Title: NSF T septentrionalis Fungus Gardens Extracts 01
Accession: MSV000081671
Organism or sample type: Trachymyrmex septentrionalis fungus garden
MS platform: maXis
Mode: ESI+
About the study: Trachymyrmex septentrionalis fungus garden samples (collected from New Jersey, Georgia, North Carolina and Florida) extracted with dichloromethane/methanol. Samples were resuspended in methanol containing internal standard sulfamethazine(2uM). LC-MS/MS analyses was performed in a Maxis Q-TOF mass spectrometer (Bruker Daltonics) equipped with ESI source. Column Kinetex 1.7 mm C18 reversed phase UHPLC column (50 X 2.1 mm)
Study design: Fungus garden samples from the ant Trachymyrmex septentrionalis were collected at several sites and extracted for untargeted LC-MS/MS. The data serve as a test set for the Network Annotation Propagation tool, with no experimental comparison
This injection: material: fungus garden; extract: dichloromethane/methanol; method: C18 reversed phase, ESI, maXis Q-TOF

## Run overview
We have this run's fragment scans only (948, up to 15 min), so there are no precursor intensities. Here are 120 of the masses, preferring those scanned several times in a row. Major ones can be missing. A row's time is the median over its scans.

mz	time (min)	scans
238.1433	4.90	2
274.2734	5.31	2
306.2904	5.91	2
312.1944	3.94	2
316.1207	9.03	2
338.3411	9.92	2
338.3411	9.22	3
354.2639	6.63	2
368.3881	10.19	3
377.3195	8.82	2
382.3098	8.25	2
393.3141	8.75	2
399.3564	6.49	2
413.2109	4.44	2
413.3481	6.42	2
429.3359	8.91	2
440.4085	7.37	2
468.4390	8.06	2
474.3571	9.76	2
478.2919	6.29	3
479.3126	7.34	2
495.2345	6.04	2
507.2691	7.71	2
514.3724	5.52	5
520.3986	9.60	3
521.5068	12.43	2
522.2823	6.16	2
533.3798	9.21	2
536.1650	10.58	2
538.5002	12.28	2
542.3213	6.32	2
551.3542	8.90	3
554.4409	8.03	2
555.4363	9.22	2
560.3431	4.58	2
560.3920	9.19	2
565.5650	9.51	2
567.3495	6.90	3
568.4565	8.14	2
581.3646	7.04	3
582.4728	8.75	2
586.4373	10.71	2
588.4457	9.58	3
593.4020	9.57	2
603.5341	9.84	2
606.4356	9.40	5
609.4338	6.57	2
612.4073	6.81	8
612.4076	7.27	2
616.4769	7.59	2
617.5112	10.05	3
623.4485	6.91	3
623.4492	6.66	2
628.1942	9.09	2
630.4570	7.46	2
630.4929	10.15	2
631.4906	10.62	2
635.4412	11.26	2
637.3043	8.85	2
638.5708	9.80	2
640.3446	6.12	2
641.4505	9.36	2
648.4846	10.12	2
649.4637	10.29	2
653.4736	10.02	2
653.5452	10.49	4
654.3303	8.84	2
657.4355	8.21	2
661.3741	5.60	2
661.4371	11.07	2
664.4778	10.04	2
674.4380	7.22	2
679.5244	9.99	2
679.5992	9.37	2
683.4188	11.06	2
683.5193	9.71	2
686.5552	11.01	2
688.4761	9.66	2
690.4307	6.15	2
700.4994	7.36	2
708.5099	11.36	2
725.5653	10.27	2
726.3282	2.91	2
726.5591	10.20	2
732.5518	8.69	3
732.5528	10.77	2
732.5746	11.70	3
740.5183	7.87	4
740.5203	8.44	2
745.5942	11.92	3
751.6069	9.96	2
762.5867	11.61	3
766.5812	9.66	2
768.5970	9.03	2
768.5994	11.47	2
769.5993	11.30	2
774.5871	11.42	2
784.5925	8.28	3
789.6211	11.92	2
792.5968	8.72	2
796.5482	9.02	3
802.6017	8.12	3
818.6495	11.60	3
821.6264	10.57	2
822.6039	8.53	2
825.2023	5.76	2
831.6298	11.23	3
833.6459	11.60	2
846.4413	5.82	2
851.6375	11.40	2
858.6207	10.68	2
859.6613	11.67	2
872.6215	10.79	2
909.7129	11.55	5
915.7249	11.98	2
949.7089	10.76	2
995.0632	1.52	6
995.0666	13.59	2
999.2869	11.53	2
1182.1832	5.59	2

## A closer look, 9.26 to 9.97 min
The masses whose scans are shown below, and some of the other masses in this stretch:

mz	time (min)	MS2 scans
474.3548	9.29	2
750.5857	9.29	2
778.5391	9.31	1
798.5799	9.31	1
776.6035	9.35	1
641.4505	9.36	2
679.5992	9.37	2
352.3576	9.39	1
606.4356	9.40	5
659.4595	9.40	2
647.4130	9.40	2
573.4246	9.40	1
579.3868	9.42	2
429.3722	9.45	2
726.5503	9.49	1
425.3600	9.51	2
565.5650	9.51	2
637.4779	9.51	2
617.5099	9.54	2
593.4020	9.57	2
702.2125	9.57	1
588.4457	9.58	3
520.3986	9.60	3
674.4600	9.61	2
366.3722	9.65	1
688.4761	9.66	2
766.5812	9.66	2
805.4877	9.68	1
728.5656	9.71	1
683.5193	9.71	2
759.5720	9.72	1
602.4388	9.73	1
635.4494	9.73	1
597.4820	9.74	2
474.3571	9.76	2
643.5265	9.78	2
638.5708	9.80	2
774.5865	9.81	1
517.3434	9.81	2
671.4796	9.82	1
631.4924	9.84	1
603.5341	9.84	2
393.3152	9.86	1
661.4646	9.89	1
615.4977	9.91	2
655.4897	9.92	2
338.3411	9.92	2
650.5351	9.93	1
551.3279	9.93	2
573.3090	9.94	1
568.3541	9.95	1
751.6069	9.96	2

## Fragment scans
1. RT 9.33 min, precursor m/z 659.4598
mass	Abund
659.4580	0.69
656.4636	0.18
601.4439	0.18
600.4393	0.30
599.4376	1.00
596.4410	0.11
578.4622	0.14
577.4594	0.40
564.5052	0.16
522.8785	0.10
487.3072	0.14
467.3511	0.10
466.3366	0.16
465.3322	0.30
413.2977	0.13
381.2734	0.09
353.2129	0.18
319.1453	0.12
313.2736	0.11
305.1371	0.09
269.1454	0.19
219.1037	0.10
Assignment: Likely formula C36H64N2O7 ([M+Na]+, ion C36H64N2NaO7+). This scan alone may not settle the call.
Annotated peaks:
  313.2736 C19H37O3+
  353.2129 C26H27N+•
  413.2977 C20H42N2NaO5+
  467.3511 C29H48NaO3+
  577.4594 C34H61N2O5+ (C2H3NaO2 lost)
  599.4376 C34H60N2NaO5+ (C2H4O2 lost)
  659.4580 C36H64N2NaO7+ (precursor)

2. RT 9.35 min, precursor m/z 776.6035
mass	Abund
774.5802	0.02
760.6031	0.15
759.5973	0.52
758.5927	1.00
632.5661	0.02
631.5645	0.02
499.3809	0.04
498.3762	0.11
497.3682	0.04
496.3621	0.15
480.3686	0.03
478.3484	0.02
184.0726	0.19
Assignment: Best ion formula, uncertain: C46H82NO8+. This scan alone may not settle the call.
Annotated peaks:
  496.3621 C28H50NO6+
  498.3762 C28H52NO6+
  758.5927 C46H80NO7+ (H2O lost)
  759.5973 C46H81NO7+•

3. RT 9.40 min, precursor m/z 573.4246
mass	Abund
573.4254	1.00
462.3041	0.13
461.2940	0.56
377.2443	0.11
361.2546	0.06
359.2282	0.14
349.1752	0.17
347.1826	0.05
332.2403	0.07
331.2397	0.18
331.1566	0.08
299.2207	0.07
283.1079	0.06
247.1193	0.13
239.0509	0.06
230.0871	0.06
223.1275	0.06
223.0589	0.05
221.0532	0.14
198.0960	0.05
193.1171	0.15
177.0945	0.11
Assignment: Best ion formula, uncertain: C32H58N2NaO5+. This ion alone may not settle the call.

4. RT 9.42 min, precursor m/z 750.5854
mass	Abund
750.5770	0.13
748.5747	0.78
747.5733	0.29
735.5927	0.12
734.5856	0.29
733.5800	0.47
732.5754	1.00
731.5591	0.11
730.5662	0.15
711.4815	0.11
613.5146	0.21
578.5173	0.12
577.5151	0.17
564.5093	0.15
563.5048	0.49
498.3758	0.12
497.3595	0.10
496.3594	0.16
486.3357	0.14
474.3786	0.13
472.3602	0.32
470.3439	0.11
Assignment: Best ion formula, uncertain: C42H81NNaO8+.
Annotated peaks:
  470.3439 C24H49NNaO6+
  472.3602 C24H51NNaO6+
  474.3786 C26H52NO6+
  496.3594 C26H51NNaO6+
  498.3758 C26H53NNaO6+
  563.5048 C36H67O4+
  577.5151 C35H70NaO4+
  613.5146 C38H70NaO4+
  732.5754 C42H79NNaO7+ (H2O lost)
  750.5770 C42H81NNaO8+ (precursor)

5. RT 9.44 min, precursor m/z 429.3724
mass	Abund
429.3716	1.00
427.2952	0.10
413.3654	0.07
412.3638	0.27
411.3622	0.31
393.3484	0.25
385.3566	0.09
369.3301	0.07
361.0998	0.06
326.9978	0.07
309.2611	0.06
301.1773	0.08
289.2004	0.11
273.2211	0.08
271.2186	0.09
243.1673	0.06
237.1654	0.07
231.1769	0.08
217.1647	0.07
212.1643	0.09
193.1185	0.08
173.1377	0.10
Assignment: The ion is C29H49O2+.

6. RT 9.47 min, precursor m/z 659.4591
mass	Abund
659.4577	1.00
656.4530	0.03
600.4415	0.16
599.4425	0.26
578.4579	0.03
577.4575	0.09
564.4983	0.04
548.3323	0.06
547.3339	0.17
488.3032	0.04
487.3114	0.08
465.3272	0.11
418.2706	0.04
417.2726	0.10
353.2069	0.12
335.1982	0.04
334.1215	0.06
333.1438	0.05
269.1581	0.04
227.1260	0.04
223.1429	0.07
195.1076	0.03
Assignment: Likely formula C36H64N2O7 ([M+Na]+, ion C36H64N2NaO7+). Class: Carboxylic acids and derivatives. This scan alone may not settle the call.
Annotated peaks:
  223.1429 C12H19N2O2+
  227.1260 C10H20NaO4+
  269.1581 C11H25O7+
  333.1438 C17H21N2O5+
  465.3272 C24H46N2NaO5+
  487.3114 C26H44N2NaO5+
  547.3339 C28H48N2NaO7+
  577.4575 C34H61N2O5+ (C2H3NaO2 lost)
  599.4425 C36H59N2O5+
  659.4577 C36H64N2NaO7+ (precursor)

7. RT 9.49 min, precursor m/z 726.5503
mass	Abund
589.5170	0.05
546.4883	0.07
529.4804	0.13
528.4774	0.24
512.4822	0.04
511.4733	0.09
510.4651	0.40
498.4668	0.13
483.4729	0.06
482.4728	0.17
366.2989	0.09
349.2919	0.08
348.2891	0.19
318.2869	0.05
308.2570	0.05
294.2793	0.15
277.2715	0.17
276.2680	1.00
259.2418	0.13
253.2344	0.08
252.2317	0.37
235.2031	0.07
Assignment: Likely the lipid HexCer 35:3;O3 (C41H75NO9, [M+H]+).
Annotated peaks:
  252.2317 C16H30NO+
  259.2418 C19H31+
  276.2680 C19H34N+
  294.2793 C19H36NO+
  308.2570 C19H34NO2+
  348.2891 C22H38NO2+
  366.2989 C22H40NO3+
  482.4728 C34H60N+
  498.4668 C34H60NO+
  511.4733 C32H63O4+
  512.4822 C35H62NO+
  528.4774 C35H62NO2+
  529.4804 C32H65O5+
  546.4883 C35H64NO3+
  589.5170 C38H69O4+

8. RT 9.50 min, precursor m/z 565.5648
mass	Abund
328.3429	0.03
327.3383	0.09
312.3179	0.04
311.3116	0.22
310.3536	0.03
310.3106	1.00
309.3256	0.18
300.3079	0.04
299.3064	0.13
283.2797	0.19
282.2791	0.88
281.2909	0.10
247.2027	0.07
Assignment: Likely N-[2-(hexadecanoylamino)ethyl]octadecanamide, CCCCCCCCCCCCCCCCCC(=O)NCCNC(=O)CCCCCCCCCCCCCCC or a close isomer (C36H72N2O2, [M+H]+). Class: Fatty Acyls.
Annotated peaks:
  282.2791 C18H36NO+
  299.3064 C18H39N2O+
  309.3256 C20H41N2+
  310.3106 C20H40NO+

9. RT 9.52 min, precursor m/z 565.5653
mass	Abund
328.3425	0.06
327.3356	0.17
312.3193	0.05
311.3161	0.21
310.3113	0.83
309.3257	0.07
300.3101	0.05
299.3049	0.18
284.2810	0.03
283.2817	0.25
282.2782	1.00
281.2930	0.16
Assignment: Likely N-[2-(hexadecanoylamino)ethyl]octadecanamide, CCCCCCCCCCCCCCCCCC(=O)NCCNC(=O)CCCCCCCCCCCCCCC or a close isomer (C36H72N2O2, [M+H]+).
Annotated peaks:
  282.2782 C18H36NO+
  299.3049 C18H39N2O+
  309.3257 C20H41N2+
  310.3113 C20H40NO+
  327.3356 C20H43N2O+

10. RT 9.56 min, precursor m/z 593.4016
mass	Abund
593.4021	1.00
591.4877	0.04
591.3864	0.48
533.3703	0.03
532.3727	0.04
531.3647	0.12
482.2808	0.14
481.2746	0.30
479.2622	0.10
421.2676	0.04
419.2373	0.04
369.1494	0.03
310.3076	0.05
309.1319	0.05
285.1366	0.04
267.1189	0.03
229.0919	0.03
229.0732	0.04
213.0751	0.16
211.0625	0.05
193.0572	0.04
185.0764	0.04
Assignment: Likely formula C32H58O8 ([M+Na]+, ion C32H58NaO8+).

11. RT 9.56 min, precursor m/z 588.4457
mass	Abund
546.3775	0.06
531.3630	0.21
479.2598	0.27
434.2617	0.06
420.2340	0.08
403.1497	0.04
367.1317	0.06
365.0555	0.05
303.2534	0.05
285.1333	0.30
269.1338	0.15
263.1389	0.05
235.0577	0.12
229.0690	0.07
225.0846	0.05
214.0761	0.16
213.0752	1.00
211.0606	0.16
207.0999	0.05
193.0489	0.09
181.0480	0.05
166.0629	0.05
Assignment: Appears at about the same time as scan 10, and together they fit one molecule, C32H58O8, as [M+Na]+ there and [M+NH4]+ here. The ion is then C32H62NO8+.
Annotated peaks:
  193.0489 C10H9O4+
  211.0606 C10H11O5+
  213.0752 C10H13O5+
  285.1333 C14H21O6+
  303.2534 C17H35O4+

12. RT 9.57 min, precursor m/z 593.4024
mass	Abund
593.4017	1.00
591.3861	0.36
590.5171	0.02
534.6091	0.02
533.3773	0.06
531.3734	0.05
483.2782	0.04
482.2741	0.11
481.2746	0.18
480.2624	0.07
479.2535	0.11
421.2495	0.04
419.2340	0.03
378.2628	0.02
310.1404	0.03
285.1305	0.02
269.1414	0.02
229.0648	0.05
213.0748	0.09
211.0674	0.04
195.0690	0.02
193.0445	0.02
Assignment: Best ion formula, uncertain: C32H58NaO8+.

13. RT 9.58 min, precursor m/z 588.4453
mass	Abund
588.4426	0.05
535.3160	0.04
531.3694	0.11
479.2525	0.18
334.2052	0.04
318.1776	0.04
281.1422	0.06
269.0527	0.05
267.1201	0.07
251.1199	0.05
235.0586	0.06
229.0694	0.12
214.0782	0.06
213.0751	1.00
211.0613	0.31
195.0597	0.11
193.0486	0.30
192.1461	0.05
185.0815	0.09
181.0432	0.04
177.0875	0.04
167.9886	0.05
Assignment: Appears at about the same time as scan 10, and together they fit one molecule, C32H58O8, as [M+Na]+ there and [M+NH4]+ here. So this ion is probably C32H62NO8+.
Annotated peaks:
  185.0815 C9H13O4+
  193.0486 C10H9O4+
  213.0751 C10H13O5+
  229.0694 C10H13O6+
  588.4426 C32H62NO8+ (precursor)

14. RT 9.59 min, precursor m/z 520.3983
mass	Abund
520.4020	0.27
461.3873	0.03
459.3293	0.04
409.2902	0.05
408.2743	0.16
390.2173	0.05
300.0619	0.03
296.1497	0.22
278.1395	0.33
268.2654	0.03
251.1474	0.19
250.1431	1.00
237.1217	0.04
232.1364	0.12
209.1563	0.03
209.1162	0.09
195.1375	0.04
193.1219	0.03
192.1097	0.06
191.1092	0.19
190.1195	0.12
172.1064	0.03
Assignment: Best ion formula, uncertain: C31H54NO5+. This scan alone may not settle the call.
Annotated peaks:
  209.1162 C12H17O3+
  250.1431 C14H20NO3+
  278.1395 C15H20NO4+
  296.1497 C15H22NO5+
  408.2743 C23H38NO5+
  520.4020 C31H54NO5+ (precursor)

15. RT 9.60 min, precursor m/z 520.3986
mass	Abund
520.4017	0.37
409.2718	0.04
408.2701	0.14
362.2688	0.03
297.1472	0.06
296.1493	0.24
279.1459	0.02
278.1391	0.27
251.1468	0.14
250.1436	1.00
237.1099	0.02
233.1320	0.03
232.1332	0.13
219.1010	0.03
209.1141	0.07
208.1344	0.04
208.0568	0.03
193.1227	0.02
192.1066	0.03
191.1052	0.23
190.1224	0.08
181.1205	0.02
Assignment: Best ion formula, uncertain: C31H54NO5+. This scan alone may not settle the call.
Annotated peaks:
  190.1224 C12H16NO+
  232.1332 C14H18NO2+
  250.1436 C14H20NO3+
  278.1391 C15H20NO4+
  296.1493 C15H22NO5+
  520.4017 C31H54NO5+ (precursor)

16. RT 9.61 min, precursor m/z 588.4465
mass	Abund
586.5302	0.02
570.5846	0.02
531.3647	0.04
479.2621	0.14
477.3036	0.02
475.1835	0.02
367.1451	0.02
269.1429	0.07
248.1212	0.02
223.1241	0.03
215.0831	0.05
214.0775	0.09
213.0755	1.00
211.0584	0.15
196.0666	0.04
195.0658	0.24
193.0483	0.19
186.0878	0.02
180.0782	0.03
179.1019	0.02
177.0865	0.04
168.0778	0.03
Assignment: Comes out with scan 10, and the two masses fit one molecule, C32H58O8, as [M+Na]+ there and [M+NH4]+ here. So this ion is probably C32H62NO8+.
Annotated peaks:
  195.0658 C10H11O4+
  213.0755 C10H13O5+

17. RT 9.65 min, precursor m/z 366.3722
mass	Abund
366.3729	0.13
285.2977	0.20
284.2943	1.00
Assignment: Tentatively N-cyclohexyloctadecanamide, CCCCCCCCCCCCCCCCCC(=O)NC1CCCCC1 or a related isomer (C24H47NO, [M+H]+).
Annotated peaks:
  284.2943 C18H38NO+ (C6H10 lost)
  366.3729 C24H48NO+ (precursor)

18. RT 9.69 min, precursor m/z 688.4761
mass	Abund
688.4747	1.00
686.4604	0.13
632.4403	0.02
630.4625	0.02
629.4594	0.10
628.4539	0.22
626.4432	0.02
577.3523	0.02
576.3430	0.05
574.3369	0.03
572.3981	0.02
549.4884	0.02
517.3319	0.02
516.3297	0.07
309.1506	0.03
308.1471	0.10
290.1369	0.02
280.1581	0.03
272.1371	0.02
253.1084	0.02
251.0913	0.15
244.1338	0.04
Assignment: Best ion formula, uncertain: C38H67NNaO8+. This scan alone may not settle the call.
Annotated peaks:
  244.1338 C15H18NO2+
  251.0913 C13H15O5+
  253.1084 C16H15NO2+•
  290.1369 C14H21NNaO4+
  308.1471 C14H23NNaO5+
  516.3297 C28H47NNaO6+
  549.4884 C35H65O4+
  574.3369 C30H49NNaO8+
  628.4539 C36H63NNaO6+ (C2H4O2 lost)
  688.4747 C38H67NNaO8+ (precursor)

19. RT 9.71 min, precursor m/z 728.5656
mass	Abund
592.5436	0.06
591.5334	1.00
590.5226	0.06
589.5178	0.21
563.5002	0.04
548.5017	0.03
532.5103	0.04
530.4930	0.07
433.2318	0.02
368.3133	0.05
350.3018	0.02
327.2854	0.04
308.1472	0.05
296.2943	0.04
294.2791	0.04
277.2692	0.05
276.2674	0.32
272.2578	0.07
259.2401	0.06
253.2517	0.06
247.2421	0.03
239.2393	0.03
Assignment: Best ion formula, uncertain: C41H78NO9+. Class: Sphingolipids.
Annotated peaks:
  253.2517 C17H33O+
  272.2578 C16H34NO2+
  276.2674 C19H34N+
  294.2791 C19H36NO+
  296.2943 C19H38NO+
  530.4930 C35H64NO2+
  589.5178 C38H69O4+
  591.5334 C38H71O4+

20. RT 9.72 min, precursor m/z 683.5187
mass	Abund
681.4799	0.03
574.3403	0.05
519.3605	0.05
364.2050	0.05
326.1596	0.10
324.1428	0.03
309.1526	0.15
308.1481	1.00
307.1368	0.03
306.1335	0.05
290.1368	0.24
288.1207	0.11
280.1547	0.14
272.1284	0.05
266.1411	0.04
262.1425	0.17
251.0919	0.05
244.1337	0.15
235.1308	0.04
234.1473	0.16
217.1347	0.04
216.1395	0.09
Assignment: Best ion formula, uncertain: C38H71N2O8+.
Annotated peaks:
  244.1337 C15H18NO2+
  251.0919 C13H15O5+
  262.1425 C15H20NO3+
  272.1284 C16H18NO3+
  280.1547 C15H22NO4+
  288.1207 C13H20O7+•
  306.1335 C16H20NO5+
  308.1481 C16H22NO5+
  326.1596 C16H24NO6+

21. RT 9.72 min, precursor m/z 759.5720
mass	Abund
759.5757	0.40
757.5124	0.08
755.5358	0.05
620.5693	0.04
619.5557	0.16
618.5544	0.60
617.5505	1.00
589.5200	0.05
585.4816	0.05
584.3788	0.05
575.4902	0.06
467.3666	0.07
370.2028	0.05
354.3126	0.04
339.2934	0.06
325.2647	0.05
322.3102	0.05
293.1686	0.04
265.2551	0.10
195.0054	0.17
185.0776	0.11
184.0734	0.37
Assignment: Best ion formula, uncertain: C42H81NO8P+. Class: Glycerophospholipids. The selected precursor is its M+1 isotope peak.

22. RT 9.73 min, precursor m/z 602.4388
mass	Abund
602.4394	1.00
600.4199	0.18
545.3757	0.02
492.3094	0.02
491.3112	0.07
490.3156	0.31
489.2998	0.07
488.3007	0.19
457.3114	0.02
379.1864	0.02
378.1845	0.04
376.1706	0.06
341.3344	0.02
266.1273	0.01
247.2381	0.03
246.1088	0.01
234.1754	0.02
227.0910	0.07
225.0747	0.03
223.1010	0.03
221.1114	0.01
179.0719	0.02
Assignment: Best ion formula, uncertain: C34H61NNaO6+. This scan alone may not settle the call.

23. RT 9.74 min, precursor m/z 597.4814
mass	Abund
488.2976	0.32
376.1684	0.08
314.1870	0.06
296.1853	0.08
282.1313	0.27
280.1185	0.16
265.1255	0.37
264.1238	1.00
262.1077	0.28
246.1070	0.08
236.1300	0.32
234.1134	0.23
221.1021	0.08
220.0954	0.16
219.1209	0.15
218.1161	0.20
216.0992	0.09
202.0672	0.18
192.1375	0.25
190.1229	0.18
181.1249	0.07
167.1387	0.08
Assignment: Best ion formula, uncertain: C34H65N2O6+. This ion alone may not settle the call.
Annotated peaks:
  190.1229 C12H16NO+
  192.1375 C12H18NO+
  221.1021 C9H17O6+
  234.1134 C13H16NO3+
  236.1300 C16H16N2+•
  262.1077 C14H16NO4+
  264.1238 C14H18NO4+
  280.1185 C14H18NO5+
  296.1853 C16H26NO4+

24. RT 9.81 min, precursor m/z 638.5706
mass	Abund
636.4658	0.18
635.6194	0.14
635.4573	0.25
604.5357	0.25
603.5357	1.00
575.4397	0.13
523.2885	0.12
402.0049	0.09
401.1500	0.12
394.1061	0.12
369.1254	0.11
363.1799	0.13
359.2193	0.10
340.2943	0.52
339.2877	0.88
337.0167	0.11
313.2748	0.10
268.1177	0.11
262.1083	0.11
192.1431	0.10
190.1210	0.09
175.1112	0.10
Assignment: Lipid: DG 18:1_18:1 (C39H72O5, [M+NH4]+).
Annotated peaks:
  175.1112 C12H15O+
  313.2748 C19H37O3+
  339.2877 C21H39O3+
  603.5357 C39H71O4+ (H2O + NH3 lost)

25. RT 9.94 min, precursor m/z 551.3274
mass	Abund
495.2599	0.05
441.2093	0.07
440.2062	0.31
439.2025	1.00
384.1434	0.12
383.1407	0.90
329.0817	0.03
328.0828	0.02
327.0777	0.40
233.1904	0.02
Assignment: Likely formula C34H47O4P ([M+H]+, ion C34H48O4P+). Class: Organic phosphoric acids and derivatives.
Annotated peaks:
  327.0777 C18H16O4P+
  383.1407 C22H24O4P+
  439.2025 C26H32O4P+
Possible structures for C34H47O4P [M+H]+ (probability):
  bis(2,4-ditert-butylphenyl) phenyl phosphate, CC(C)(C)c1ccc(OP(=O)(Oc2ccccc2)Oc2ccc(C(C)(C)C)cc2C(C)(C)C)c(C(C)(C)C)c1, p=21%
  CC(C)(C)c1ccc(OP(=O)(Oc2ccc(C(C)(C)C)cc2)Oc2ccc(C(C)(C)C)cc2C(C)(C)C)cc1 (in silico), p=3%
  none of these, p=76%

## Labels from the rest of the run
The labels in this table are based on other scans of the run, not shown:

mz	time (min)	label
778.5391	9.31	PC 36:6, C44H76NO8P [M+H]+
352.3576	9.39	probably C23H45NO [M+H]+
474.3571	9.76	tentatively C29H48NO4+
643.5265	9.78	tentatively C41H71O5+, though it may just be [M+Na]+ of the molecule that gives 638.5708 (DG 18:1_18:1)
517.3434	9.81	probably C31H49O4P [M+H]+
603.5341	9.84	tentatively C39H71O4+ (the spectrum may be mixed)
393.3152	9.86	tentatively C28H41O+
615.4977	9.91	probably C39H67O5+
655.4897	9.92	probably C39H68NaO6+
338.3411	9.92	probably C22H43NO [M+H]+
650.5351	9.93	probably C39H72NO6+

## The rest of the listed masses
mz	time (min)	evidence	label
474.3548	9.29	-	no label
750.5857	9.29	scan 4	tentatively C42H81NNaO8+
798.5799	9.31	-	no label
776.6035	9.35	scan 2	tentatively C46H82NO8+
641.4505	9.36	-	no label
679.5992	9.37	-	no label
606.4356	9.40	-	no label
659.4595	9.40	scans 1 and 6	probably C36H64N2O7 [M+Na]+
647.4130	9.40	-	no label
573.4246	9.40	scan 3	tentatively C32H58N2NaO5+
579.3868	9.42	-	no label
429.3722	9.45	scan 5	probably C29H49O2+
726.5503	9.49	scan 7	likely HexCer 35:3;O3, C41H75NO9 [M+H]+
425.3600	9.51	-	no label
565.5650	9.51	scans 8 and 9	likely N-[2-(hexadecanoylamino)ethyl]octadecanamide or an isomer, C36H72N2O2 [M+H]+, usually a lab contaminant
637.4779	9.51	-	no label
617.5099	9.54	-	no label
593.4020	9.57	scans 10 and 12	probably C32H58O8 [M+Na]+
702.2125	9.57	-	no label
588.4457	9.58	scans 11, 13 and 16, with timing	probably [M+NH4]+ of the molecule that gives 593.4020 (C32H58O8)
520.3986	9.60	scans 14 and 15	tentatively C31H54NO5+
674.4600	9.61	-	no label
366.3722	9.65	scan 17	tentatively N-cyclohexyloctadecanamide or an isomer, C24H47NO [M+H]+, usually a lab contaminant
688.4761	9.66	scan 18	tentatively C38H67NNaO8+
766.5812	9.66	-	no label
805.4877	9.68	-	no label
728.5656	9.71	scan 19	tentatively C41H78NO9+
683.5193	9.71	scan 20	tentatively C38H71N2O8+
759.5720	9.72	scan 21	perhaps an isotope peak of C42H81NO8P+
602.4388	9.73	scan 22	tentatively C34H61NNaO6+
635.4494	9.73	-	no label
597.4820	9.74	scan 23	tentatively C34H65N2O6+
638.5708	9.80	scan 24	DG 18:1_18:1, C39H72O5 [M+NH4]+
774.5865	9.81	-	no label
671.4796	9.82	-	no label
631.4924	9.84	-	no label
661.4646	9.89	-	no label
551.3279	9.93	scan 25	probably C34H47O4P [M+H]+
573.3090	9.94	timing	probably [M+Na]+ of the molecule that gives 551.3279 (C34H47O4P)
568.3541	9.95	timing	probably [M+NH4]+ of the molecule that gives 551.3279 (C34H47O4P)
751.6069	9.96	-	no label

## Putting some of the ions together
- At 9.57 min, 2 masses probably come from one molecule, C32H58O8: 593.4020 [M+Na]+ and 588.4457 [M+NH4]+.
- At 9.93 min, 3 masses probably come from one molecule, C34H47O4P: 551.3279 [M+H]+, 573.3090 [M+Na]+ and 568.3541 [M+NH4]+.